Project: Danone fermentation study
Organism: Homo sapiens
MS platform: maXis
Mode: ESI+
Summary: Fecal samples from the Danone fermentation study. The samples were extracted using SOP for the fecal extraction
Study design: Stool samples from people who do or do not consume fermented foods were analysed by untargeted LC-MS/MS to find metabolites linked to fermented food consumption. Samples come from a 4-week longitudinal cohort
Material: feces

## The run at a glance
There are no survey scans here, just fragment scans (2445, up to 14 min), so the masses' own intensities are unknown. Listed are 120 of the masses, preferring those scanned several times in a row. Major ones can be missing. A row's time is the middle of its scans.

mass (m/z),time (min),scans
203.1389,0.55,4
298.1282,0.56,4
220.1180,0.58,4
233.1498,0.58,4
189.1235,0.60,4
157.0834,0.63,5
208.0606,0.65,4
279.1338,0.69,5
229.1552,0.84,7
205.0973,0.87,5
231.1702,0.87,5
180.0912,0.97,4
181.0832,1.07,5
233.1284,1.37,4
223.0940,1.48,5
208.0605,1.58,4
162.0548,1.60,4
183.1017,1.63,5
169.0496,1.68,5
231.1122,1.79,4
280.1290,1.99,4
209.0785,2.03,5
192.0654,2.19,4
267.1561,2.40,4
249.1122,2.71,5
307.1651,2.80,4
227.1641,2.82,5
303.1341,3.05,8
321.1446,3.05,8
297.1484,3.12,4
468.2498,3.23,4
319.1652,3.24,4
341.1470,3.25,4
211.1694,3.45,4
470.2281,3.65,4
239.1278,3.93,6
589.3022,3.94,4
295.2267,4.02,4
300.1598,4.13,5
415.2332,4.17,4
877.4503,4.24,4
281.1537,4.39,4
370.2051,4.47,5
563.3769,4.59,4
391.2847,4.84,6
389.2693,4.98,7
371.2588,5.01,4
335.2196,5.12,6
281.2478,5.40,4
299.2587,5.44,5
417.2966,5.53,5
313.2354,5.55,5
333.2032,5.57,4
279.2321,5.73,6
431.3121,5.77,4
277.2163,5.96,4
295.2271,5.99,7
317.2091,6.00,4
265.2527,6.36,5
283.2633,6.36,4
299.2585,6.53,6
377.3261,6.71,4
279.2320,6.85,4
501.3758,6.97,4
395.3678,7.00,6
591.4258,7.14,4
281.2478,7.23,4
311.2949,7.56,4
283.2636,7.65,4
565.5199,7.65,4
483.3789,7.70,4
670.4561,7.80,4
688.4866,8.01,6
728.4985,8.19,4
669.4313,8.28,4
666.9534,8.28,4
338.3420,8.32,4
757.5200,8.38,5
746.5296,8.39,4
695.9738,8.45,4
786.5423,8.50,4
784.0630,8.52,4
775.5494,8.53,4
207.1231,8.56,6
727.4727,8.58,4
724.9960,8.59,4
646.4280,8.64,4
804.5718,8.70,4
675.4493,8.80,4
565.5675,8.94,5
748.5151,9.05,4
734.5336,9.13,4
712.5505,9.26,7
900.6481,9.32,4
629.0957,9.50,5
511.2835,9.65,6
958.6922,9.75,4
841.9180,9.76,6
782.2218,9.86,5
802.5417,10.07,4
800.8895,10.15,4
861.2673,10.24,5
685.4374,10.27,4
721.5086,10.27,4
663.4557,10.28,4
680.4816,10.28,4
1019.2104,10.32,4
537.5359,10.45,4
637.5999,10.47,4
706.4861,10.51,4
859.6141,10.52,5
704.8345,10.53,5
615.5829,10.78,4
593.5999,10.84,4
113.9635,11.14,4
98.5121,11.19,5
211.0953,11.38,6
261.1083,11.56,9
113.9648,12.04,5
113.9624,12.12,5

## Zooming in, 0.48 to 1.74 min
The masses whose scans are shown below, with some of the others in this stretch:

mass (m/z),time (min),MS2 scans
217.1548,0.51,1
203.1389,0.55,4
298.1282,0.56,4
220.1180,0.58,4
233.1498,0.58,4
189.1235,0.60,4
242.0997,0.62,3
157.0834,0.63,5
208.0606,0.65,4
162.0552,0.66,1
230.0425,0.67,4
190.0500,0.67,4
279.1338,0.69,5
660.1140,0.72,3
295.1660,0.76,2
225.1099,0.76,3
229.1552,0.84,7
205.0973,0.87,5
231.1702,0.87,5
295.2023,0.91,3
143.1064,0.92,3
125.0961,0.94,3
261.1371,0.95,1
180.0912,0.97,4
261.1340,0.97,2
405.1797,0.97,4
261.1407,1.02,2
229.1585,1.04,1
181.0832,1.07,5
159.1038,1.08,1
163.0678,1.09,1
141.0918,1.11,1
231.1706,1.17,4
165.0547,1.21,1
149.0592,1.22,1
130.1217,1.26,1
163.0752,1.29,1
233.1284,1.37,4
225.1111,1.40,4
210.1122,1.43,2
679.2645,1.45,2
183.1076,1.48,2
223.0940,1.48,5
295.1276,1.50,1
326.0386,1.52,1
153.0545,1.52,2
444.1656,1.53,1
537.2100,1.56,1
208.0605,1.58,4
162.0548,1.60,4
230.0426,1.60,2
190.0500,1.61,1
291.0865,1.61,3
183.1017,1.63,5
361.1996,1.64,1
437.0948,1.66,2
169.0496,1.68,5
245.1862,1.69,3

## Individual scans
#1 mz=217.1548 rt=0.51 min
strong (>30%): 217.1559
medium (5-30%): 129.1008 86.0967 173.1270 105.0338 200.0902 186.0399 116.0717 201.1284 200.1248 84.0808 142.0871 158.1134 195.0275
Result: Tentative composition C10H21N2O3+. The call may need more than this one scan.

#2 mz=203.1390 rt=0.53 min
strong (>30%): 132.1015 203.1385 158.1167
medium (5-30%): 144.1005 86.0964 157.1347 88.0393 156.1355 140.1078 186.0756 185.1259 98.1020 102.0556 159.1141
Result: Ion C9H19N2O3+, likely [M+H]+ of C9H18N2O3; structure open. Likely class: Carboxylic acids and derivatives.
Possible structures for C9H18N2O3 [M+H]+ (probability):
- Ala-Leu, CC(C)CC(NC(=O)C(C)N)C(=O)O, p=26%
- Ala-Ile, CCC(C)C(NC(=O)C(C)N)C(=O)O, p=19%
- something else, p=55%
Peak assignments:
- 86.0964: C5H12N+
- 88.0393: C3H6NO2+
- 102.0556: C4H8NO2+
- 132.1015: C6H14NO2+ (C3H5NO lost)
- 140.1078: C8H14NO+ (CH5NO2 lost)
- 158.1167: C8H16NO2+ (CH3NO lost)
- 203.1385: precursor

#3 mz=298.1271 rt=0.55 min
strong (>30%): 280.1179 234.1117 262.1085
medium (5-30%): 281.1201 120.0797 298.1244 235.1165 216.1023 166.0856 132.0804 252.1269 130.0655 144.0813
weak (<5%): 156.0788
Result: Ion C14H20NO6+, likely [M+H]+ of C14H19NO6; structure open. Likely class: Carboxylic acids and derivatives.
Possible structures for C14H19NO6 [M+H]+ (probability):
- O=C(O)C(Cc1ccccc1)NCC1(O)OCC(O)C1O, p=24%
- O=C(O)C(Cc1ccccc1)NCC(=O)C(O)C(O)CO, p=19%
- something else, p=57%
Peak assignments:
- 130.0655: C9H8N+
- 132.0804: C9H10N+
- 144.0813: C10H10N+
- 166.0856: C9H12NO2+
- 216.1023: C13H14NO2+
- 234.1117: C13H16NO3+ (CH2O2 + H2O lost)
- 262.1085: C14H16NO4+ (2 H2O lost)
- 280.1179: C14H18NO5+ (H2O lost)

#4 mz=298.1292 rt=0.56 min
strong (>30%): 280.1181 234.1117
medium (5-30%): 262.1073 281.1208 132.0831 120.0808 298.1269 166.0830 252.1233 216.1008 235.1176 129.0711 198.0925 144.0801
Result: Ion C14H20NO6+, likely [M+H]+ of C14H19NO6; structure open. Likely class: Carboxylic acids and derivatives.
Possible structures for C14H19NO6 [M+H]+ (probability):
- O=C(O)C(Cc1ccccc1)NCC1(O)OCC(O)C1O, p=24%
- O=C(O)C(Cc1ccccc1)NCC(=O)C(O)C(O)CO, p=19%
- something else, p=57%
Peak assignments:
- 120.0808: C8H10N+
- 144.0801: C10H10N+
- 216.1008: C13H14NO2+
- 234.1117: C13H16NO3+ (CH2O2 + H2O lost)
- 252.1233: C13H18NO4+ (CH2O2 lost)
- 262.1073: C14H16NO4+ (2 H2O lost)
- 280.1181: C14H18NO5+ (H2O lost)
- 298.1269: precursor

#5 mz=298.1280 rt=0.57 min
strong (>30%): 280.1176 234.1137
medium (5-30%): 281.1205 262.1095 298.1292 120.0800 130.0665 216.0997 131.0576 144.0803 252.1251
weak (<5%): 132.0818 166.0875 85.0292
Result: Ion C14H20NO6+, likely [M+H]+ of C14H19NO6; structure open. Likely class: Carboxylic acids and derivatives.
Possible structures for C14H19NO6 [M+H]+ (probability):
- O=C(O)C(Cc1ccccc1)NCC1(O)OCC(O)C1O, p=24%
- O=C(O)C(Cc1ccccc1)NCC(=O)C(O)C(O)CO, p=19%
- something else, p=57%
Peak assignments:
- 120.0800: C8H10N+
- 144.0803: C10H10N+
- 234.1137: C13H16NO3+ (CH2O2 + H2O lost)
- 280.1176: C14H18NO5+ (H2O lost)
- 298.1292: precursor

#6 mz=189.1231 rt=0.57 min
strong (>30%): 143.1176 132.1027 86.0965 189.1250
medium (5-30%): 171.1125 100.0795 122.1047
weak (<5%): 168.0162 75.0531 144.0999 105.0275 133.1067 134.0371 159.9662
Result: [M+H]+ of Gly-Leu (C8H16N2O3); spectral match. CC(C)CC(NC(=O)CN)C(=O)O The isomer Gly-Ile (CCC(C)C(NC(=O)CN)C(=O)O) fits about as well. Class: Organic acids and derivatives / Carboxylic acids and derivatives.
Peak assignments:
- 86.0965: C5H12N+
- 132.1027: C6H14NO2+ (C2H3NO lost)
- 143.1176: C7H15N2O+ (CH2O2 lost)
- 171.1125: C8H15N2O2+ (H2O lost)
- 189.1250: precursor

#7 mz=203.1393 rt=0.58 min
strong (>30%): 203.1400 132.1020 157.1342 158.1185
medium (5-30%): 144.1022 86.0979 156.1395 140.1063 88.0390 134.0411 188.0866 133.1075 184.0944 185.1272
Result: Ion C9H19N2O3+, likely [M+H]+ of C9H18N2O3; structure open. Likely class: Carboxylic acids and derivatives.
Possible structures for C9H18N2O3 [M+H]+ (probability):
- Ala-Leu, CC(C)CC(NC(=O)C(C)N)C(=O)O, p=35%
- Ala-Ile, CCC(C)C(NC(=O)C(C)N)C(=O)O, p=24%
- H-Beta-Ala-Leu-OH, CC(C)CC(NC(=O)CCN)C(=O)O, p=5%
- something else, p=36%
Peak assignments:
- 88.0390: C3H6NO2+
- 132.1020: C6H14NO2+ (C3H5NO lost)
- 140.1063: C8H14NO+ (CH5NO2 lost)
- 144.1022: C7H14NO2+ (C2H5NO lost)
- 157.1342: C8H17N2O+ (CH2O2 lost)
- 158.1185: C8H16NO2+ (CH3NO lost)
- 203.1400: precursor

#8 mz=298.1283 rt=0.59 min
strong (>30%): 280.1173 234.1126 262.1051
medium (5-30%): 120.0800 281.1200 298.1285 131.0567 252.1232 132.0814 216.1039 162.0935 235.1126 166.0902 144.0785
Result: Ion C14H20NO6+, likely [M+H]+ of C14H19NO6; structure open. Likely class: Carboxylic acids and derivatives.
Possible structures for C14H19NO6 [M+H]+ (probability):
- O=C(O)C(Cc1ccccc1)NCC1(O)OCC(O)C1O, p=24%
- O=C(O)C(Cc1ccccc1)NCC(=O)C(O)C(O)CO, p=19%
- something else, p=57%
Peak assignments:
- 120.0800: C8H10N+
- 132.0814: C9H10N+
- 234.1126: C13H16NO3+ (CH2O2 + H2O lost)
- 252.1232: C13H18NO4+ (CH2O2 lost)
- 280.1173: C14H18NO5+ (H2O lost)
- 298.1285: precursor

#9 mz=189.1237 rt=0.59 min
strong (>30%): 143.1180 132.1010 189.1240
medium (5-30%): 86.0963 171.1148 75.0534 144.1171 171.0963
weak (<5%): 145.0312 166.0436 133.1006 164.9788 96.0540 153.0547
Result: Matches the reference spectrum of Gly-Leu. Formula C8H16N2O3, ion [M+H]+, structure CC(C)CC(NC(=O)CN)C(=O)O. A positional isomer or stereoisomer could give the same spectrum. Compound class: Organic acids and derivatives > Carboxylic acids and derivatives.
Peak assignments:
- 86.0963: C5H12N+
- 132.1010: C6H14NO2+ (C2H3NO lost)
- 143.1180: C7H15N2O+ (CH2O2 lost)
- 189.1240: precursor

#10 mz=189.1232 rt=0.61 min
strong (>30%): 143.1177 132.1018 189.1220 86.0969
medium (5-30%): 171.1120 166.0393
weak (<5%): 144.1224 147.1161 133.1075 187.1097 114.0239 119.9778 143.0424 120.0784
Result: Ion C8H17N2O3+, likely [M+H]+ of C8H16N2O3; structure open. Likely class: Carboxylic acids and derivatives.
Possible structures for C8H16N2O3 [M+H]+ (probability):
- Gly-Ile, CCC(C)C(NC(=O)CN)C(=O)O, p=15%
- Gly-Leu, CC(C)CC(NC(=O)CN)C(=O)O, p=12%
- something else, p=73%
Peak assignments:
- 86.0969: C5H12N+
- 132.1018: C6H14NO2+ (C2H3NO lost)
- 143.1177: C7H15N2O+ (CH2O2 lost)
- 171.1120: C8H15N2O2+ (H2O lost)
- 189.1220: precursor

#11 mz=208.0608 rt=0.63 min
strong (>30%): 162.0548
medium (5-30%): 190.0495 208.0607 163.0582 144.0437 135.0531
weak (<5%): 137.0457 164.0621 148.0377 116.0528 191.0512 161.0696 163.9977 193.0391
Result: Ion C10H10NO4+, likely [M+H]+ of C10H9NO4; structure open.
Possible structures for C10H9NO4 [M+H]+ (probability):
- 2-(6-hydroxy-2-oxo-1,3-dihydroindol-3-yl)acetic acid, O=C(O)CC1C(=O)Nc2cc(O)ccc21, p=8%
- 2-(7-hydroxy-2-oxo-1,3-dihydroindol-3-yl)acetic acid, O=C(O)CC1C(=O)Nc2c(O)cccc21, p=7%
- 2-(5-hydroxy-2-oxo-1,3-dihydroindol-3-yl)acetic acid, O=C(O)CC1C(=O)Nc2ccc(O)cc21 (in silico), p=5%
- something else, p=80%
Peak assignments:
- 144.0437: C9H6NO+ (CH2O2 + H2O lost)
- 162.0548: C9H8NO2+ (CH2O2 lost)
- 190.0495: C10H8NO3+ (H2O lost)
- 208.0607: precursor

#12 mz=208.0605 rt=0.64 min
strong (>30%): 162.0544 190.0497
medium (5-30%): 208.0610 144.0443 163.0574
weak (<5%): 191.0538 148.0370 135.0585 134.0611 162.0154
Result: Ion formula C10H10NO4+; adduct and structure open.
Peak assignments:
- 144.0443: C9H6NO+ (CH2O2 + H2O lost)
- 162.0544: C9H8NO2+ (CH2O2 lost)
- 190.0497: C10H8NO3+ (H2O lost)
- 208.0610: precursor

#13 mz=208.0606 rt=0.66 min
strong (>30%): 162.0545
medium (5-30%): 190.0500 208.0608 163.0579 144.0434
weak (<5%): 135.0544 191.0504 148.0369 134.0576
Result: Ion formula C10H10NO4+; adduct and structure open.
Peak assignments:
- 144.0434: C9H6NO+ (CH2O2 + H2O lost)
- 162.0545: C9H8NO2+ (CH2O2 lost)
- 190.0500: C10H8NO3+ (H2O lost)
- 208.0608: precursor

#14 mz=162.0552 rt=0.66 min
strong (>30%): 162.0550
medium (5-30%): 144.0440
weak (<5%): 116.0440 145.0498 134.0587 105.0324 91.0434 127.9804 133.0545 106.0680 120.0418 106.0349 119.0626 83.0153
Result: Ion formula C9H8NO2+; adduct and structure open. May be an in-source fragment.
Peak assignments:
- 144.0440: C9H6NO+ (H2O lost)
- 162.0550: precursor

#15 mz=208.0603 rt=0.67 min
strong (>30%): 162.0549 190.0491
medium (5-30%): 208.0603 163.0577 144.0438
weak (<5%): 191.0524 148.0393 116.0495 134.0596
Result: Ion formula C10H10NO4+; adduct and structure open.
Peak assignments:
- 144.0438: C9H6NO+ (CH2O2 + H2O lost)
- 162.0549: C9H8NO2+ (CH2O2 lost)
- 190.0491: C10H8NO3+ (H2O lost)
- 208.0603: precursor

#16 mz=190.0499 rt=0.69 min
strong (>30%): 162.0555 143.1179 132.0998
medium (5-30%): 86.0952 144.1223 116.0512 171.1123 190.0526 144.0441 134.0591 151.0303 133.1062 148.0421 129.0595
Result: Tentative composition C10H8NO3+. This scan alone may not settle the call.

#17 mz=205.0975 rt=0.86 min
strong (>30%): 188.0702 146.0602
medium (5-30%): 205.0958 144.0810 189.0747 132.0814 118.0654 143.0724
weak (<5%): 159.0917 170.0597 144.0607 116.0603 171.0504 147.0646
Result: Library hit: Tryptophan; C11H12N2O2; [M+H]+; NC(Cc1c[nH]c2ccccc12)C(=O)O. The spectrum does not separate it from O=C(O)CNCc1c[nH]c2ccccc12. (Indoles and derivatives).
Peak assignments:
- 118.0654: C8H8N+ (C3H5NO2 lost)
- 132.0814: C9H10N+ (C2H3NO2 lost)
- 144.0810: C10H10N+ (CH3NO2 lost)
- 146.0602: C9H8NO+ (C2H5NO lost)
- 159.0917: C10H11N2+ (CH2O2 lost)
- 170.0597: C11H8NO+ (H2O + NH3 lost)
- 188.0702: C11H10NO2+ (NH3 lost)
- 205.0958: precursor

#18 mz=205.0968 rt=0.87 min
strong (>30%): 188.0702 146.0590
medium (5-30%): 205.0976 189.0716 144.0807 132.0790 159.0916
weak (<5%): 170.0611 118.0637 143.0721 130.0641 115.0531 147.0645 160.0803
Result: Tryptophan, C11H12N2O2, [M+H]+, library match (level 2). SMILES NC(Cc1c[nH]c2ccccc12)C(=O)O Could also be O=C(O)CNCc1c[nH]c2ccccc12. (Indoles and derivatives).
Peak assignments:
- 144.0807: C10H10N+ (CH3NO2 lost)
- 159.0916: C10H11N2+ (CH2O2 lost)
- 188.0702: C11H10NO2+ (NH3 lost)
- 205.0976: precursor

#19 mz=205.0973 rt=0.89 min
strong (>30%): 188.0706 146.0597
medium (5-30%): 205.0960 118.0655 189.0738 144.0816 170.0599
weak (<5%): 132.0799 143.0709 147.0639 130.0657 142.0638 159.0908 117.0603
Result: [M+H]+ of Tryptophan (C11H12N2O2); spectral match. NC(Cc1c[nH]c2ccccc12)C(=O)O Ambiguous: O=C(O)CNCc1c[nH]c2ccccc12 fits too. (Organoheterocyclic compounds > Indoles and derivatives).
Peak assignments:
- 118.0655: C8H8N+ (C3H5NO2 lost)
- 130.0657: C9H8N+ (C2H5NO2 lost)
- 132.0799: C9H10N+ (C2H3NO2 lost)
- 144.0816: C10H10N+ (CH3NO2 lost)
- 146.0597: C9H8NO+ (C2H5NO lost)
- 159.0908: C10H11N2+ (CH2O2 lost)
- 170.0599: C11H8NO+ (H2O + NH3 lost)
- 188.0706: C11H10NO2+ (NH3 lost)
- 205.0960: precursor

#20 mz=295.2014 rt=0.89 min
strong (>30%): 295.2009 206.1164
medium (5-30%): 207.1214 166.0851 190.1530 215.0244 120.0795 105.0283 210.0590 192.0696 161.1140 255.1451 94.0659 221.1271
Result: Low-mass fragments fit 94.0659 C6H8N+. Formula: undetermined. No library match.

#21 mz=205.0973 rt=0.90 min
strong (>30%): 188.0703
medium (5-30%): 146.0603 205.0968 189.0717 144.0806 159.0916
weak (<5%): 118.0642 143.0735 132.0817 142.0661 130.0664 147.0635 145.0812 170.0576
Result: C11H12N2O2, seen as [M+H]+. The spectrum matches Tryptophan, NC(Cc1c[nH]c2ccccc12)C(=O)O (MSI level 2). Alternative with the same formula: O=C(O)CNCc1c[nH]c2ccccc12. Class: Indoles and derivatives.
Peak assignments:
- 118.0642: C8H8N+ (C3H5NO2 lost)
- 132.0817: C9H10N+ (C2H3NO2 lost)
- 144.0806: C10H10N+ (CH3NO2 lost)
- 146.0603: C9H8NO+ (C2H5NO lost)
- 159.0916: C10H11N2+ (CH2O2 lost)
- 188.0703: C11H10NO2+ (NH3 lost)
- 205.0968: precursor

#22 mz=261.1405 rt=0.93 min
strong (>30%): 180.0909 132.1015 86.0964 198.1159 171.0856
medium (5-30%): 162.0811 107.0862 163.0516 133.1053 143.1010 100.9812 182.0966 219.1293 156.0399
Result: Losses from the precursor: C2H2O to 219.1293. Low-mass fragments fit 107.0862 C8H11+, 86.0964 C5H12N+. Commonly read as 86.0964 (leucine or isoleucine immonium), though other structures fit. Formula: undetermined. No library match.

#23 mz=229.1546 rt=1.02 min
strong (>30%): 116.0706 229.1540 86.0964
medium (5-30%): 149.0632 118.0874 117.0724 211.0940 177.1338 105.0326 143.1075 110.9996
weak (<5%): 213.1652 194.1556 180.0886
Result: Ion C11H21N2O3+, likely [M+H]+ of C11H20N2O3; structure open. Likely class: Carboxylic acids and derivatives.
Possible structures for C11H20N2O3 [M+H]+ (probability):
- H-Ile-Pro-OH, CCC(C)C(N)C(=O)N1CCCC1C(=O)O, p=20%
- Leucylproline, CC(C)CC(N)C(=O)N1CCCC1C(=O)O, p=10%
- something else, p=70%
Peak assignments:
- 86.0964: C5H12N+
- 105.0326: C7H5O+
- 116.0706: C5H10NO2+
- 143.1075: C8H15O2+ (C3H6N2O lost)
- 229.1540: precursor

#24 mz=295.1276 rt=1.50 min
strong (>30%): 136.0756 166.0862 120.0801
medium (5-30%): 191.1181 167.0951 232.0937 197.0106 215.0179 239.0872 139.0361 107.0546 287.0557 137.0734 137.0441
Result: [M+H]+ of C14H18N2O5; best candidate, uncertain: Glutamylphenylalanine, NC(CCC(=O)NC(Cc1ccccc1)C(=O)O)C(=O)O. Likely class: Carboxylic acids and derivatives. This scan alone may not settle the call.
Possible structures for C14H18N2O5 [M+H]+ (probability):
- Glutamylphenylalanine, NC(CCC(=O)NC(Cc1ccccc1)C(=O)O)C(=O)O, p=52%
- something else, p=48%
Peak assignments:
- 120.0801: C8H10N+
- 136.0756: C8H10NO+
- 137.0441: C4H9O5+
- 166.0862: C9H12NO2+
- 191.1181: C11H15N2O+

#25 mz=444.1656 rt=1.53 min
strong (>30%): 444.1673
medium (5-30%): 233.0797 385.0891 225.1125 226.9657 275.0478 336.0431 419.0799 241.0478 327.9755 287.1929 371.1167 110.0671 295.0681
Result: Tentative composition C23H26NO8+.

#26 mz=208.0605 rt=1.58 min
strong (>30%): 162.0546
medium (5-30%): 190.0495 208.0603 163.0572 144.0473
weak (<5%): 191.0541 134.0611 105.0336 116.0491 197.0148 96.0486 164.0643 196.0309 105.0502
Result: Ion C10H10NO4+, likely [M+H]+ of C10H9NO4; structure open.
Possible structures for C10H9NO4 [M+H]+ (probability):
- 2-(6-hydroxy-2-oxo-1,3-dihydroindol-3-yl)acetic acid, O=C(O)CC1C(=O)Nc2cc(O)ccc21, p=8%
- 2-(7-hydroxy-2-oxo-1,3-dihydroindol-3-yl)acetic acid, O=C(O)CC1C(=O)Nc2c(O)cccc21, p=7%
- 2-(5-hydroxy-2-oxo-1,3-dihydroindol-3-yl)acetic acid, O=C(O)CC1C(=O)Nc2ccc(O)cc21 (in silico), p=5%
- something else, p=80%
Peak assignments:
- 162.0546: C9H8NO2+ (CH2O2 lost)
- 190.0495: C10H8NO3+ (H2O lost)
- 208.0603: precursor

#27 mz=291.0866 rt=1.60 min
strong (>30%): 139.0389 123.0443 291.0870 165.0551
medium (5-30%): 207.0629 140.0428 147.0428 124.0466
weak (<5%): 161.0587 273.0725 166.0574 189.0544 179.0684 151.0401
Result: Level 2: epicatechin | C15H14O6 | [M+H]+ | Oc1cc(O)c2c(c1)OC(c1ccc(O)c(O)c1)C(O)C2 Ambiguous: 3`,4,4`,5,7-Pentahydroxyflavan (Oc1cc(O)c2c(c1)OC(c1ccc(O)c(O)c1)CC2O) fits too. Class: Flavonoids.
Peak assignments:
- 123.0443: C7H7O2+
- 139.0389: C7H7O3+
- 165.0551: C9H9O3+
- 189.0544: C11H9O3+
- 291.0870: precursor

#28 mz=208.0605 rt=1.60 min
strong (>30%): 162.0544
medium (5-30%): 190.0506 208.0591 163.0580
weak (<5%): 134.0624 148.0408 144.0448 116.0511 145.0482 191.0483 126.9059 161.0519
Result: Ion C10H10NO4+, likely [M+H]+ of C10H9NO4; structure open.
Possible structures for C10H9NO4 [M+H]+ (probability):
- 2-(6-hydroxy-2-oxo-1,3-dihydroindol-3-yl)acetic acid, O=C(O)CC1C(=O)Nc2cc(O)ccc21, p=8%
- 2-(7-hydroxy-2-oxo-1,3-dihydroindol-3-yl)acetic acid, O=C(O)CC1C(=O)Nc2c(O)cccc21, p=7%
- 2-(5-hydroxy-2-oxo-1,3-dihydroindol-3-yl)acetic acid, O=C(O)CC1C(=O)Nc2ccc(O)cc21 (in silico), p=5%
- something else, p=80%
Peak assignments:
- 162.0544: C9H8NO2+ (CH2O2 lost)
- 190.0506: C10H8NO3+ (H2O lost)
- 208.0591: precursor

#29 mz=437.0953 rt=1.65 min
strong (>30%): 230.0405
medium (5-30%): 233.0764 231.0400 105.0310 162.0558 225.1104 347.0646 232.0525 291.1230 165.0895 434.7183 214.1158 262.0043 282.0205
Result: Comes out with scan 26, and the two masses fit one molecule, C10H9NO4, as [M+H]+ there and [2M+Na]+ here. So this ion is probably C20H18N2NaO8+.
Peak assignments:
- 105.0310: C5H6NaO+
- 162.0558: C9H8NO2+
- 231.0400: C11H7N2O4+
- 233.0764: C8H13N2O6+

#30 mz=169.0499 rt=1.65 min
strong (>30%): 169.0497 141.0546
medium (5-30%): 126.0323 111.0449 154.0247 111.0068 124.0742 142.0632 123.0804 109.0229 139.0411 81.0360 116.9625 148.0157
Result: Ion C8H9O4+, likely [M+H]+ of C8H8O4; structure open.
Possible structures for C8H8O4 [M+H]+ (probability):
- 2,6-Dimethoxyquinone, COC1=CC(=O)C=C(OC)C1=O, p=29%
- 3-methoxy-6-methylcyclohex-5-ene-1,2,4-trione, COC1C(=O)C=C(C)C(=O)C1=O, p=11%
- 3-methoxy-5-methylcyclohex-5-ene-1,2,4-trione, COC1C(=O)C(=O)C=C(C)C1=O, p=9%
- something else, p=51%
Peak assignments:
- 111.0068: C5H3O3+ (C3H6O lost)
- 111.0449: C6H7O2+ (C2H2O2 lost)
- 141.0546: C7H9O3+ (CO lost)
- 169.0497: precursor

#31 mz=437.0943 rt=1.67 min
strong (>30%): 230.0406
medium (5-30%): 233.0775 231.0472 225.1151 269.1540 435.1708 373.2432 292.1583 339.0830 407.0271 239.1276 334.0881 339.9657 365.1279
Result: Appears at about the same time as scan 26, and the two masses fit one molecule, C10H9NO4, as [M+H]+ there and [2M+Na]+ here. That would make the ion C20H18N2NaO8+.
Peak assignments:
- 225.1151: C15H15NO+•

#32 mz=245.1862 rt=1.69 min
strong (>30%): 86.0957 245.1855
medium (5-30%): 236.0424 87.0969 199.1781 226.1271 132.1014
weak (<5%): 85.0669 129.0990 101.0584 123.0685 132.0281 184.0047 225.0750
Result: Ion C12H25N2O3+, likely [M+H]+ of C12H24N2O3; structure open. Likely class: Carboxylic acids and derivatives.
Possible structures for C12H24N2O3 [M+H]+ (probability):
- Leucylleucine, CC(C)CC(N)C(=O)NC(CC(C)C)C(=O)O, p=26%
- H-Leu-Ile-OH, CCC(C)C(NC(=O)C(N)CC(C)C)C(=O)O, p=14%
- H-Ile-Leu-OH, CCC(C)C(N)C(=O)NC(CC(C)C)C(=O)O, p=8%
- 2-(2-aminohexanoylamino)-4-methylpentanoic acid, CCCCC(N)C(=O)NC(CC(C)C)C(=O)O, p=8%
- Isoleucylisoleucine, CCC(C)C(N)C(=O)NC(C(=O)O)C(C)CC, p=4%
- something else, p=40%
Peak assignments:
- 86.0957: C5H12N+
- 132.1014: C6H14NO2+
- 245.1855: precursor

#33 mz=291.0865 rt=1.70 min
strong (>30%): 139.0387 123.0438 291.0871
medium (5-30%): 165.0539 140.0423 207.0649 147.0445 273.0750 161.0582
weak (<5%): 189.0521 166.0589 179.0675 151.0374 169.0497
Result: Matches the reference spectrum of epicatechin. Formula C15H14O6, ion [M+H]+, structure Oc1cc(O)c2c(c1)OC(c1ccc(O)c(O)c1)C(O)C2. Ambiguous: 3`,4,4`,5,7-Pentahydroxyflavan (Oc1cc(O)c2c(c1)OC(c1ccc(O)c(O)c1)CC2O) fits too. (Flavonoids).
Peak assignments:
- 123.0438: C7H7O2+
- 139.0387: C7H7O3+
- 147.0445: C9H7O2+
- 165.0539: C9H9O3+
- 169.0497: C8H9O4+
- 207.0649: C11H11O4+ (C4H4O2 lost)
- 291.0871: precursor

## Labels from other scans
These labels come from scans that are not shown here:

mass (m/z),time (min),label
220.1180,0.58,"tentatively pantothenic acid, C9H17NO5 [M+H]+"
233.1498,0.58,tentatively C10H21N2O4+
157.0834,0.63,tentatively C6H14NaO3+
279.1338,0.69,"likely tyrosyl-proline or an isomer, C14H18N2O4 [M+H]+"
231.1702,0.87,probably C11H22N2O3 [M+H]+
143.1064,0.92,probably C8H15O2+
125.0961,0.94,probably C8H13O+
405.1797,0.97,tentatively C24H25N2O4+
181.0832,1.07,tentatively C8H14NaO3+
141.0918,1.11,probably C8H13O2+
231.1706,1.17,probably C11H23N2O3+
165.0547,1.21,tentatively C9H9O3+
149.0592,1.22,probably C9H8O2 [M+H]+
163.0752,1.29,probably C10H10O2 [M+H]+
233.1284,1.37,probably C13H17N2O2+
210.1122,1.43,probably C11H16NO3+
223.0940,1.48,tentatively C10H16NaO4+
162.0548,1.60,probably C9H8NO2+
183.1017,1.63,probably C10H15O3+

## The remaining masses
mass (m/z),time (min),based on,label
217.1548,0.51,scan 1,tentatively C10H21N2O3+
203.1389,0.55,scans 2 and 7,probably C9H18N2O3 [M+H]+
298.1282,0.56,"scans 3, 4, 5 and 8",probably C14H19NO6 [M+H]+
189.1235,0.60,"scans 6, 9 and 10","putatively Gly-Leu or an isomer, C8H16N2O3 [M+H]+"
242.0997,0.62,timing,probably [M+Na]+ of the molecule that gives 220.1180 (tentatively pantothenic acid)
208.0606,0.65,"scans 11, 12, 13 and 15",probably C10H9NO4 [M+H]+
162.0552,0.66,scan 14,C9H8NO2+
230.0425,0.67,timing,probably [M+Na]+ of the molecule that gives 208.0606 (C10H9NO4)
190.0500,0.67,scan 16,tentatively C10H8NO3+
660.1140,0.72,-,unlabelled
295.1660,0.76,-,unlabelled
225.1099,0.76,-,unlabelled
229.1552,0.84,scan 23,probably C11H20N2O3 [M+H]+
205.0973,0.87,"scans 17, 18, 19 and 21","putatively Tryptophan or an isomer, C11H12N2O2 [M+H]+"
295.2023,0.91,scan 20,unlabelled
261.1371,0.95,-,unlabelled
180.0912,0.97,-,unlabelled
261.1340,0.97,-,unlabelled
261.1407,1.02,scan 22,unlabelled
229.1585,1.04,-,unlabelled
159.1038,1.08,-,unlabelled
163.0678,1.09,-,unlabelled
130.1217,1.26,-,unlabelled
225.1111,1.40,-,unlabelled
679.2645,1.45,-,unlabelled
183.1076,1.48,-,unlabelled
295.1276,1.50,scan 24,"tentatively Glutamylphenylalanine, C14H18N2O5 [M+H]+"
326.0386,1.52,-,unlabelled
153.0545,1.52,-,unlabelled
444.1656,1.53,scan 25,tentatively C23H26NO8+
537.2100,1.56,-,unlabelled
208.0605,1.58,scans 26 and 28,probably C10H9NO4 [M+H]+
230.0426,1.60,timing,probably [M+Na]+ of the molecule that gives 208.0605 (C10H9NO4)
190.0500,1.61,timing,probably [M+H-H2O]+ of the molecule that gives 208.0605 (C10H9NO4)
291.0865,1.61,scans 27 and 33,"putatively epicatechin or an isomer, C15H14O6 [M+H]+"
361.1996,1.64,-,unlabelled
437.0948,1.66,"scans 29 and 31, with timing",probably [2M+Na]+ of the molecule that gives 208.0605 (C10H9NO4)
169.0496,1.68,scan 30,probably C8H8O4 [M+H]+
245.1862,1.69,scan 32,probably C12H24N2O3 [M+H]+

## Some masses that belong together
- At 0.58 min, 2 masses probably come from one molecule, tentatively pantothenic acid (C9H17NO5): 220.1180 [M+H]+ and 242.0997 [M+Na]+.
- At 0.65 min, 2 masses probably come from one molecule, C10H9NO4: 208.0606 [M+H]+ and 230.0425 [M+Na]+.
- At 1.58 min, 4 masses probably come from one molecule, C10H9NO4: 208.0605 [M+H]+, 230.0426 [M+Na]+, 190.0500 [M+H-H2O]+ and 437.0948 [2M+Na]+.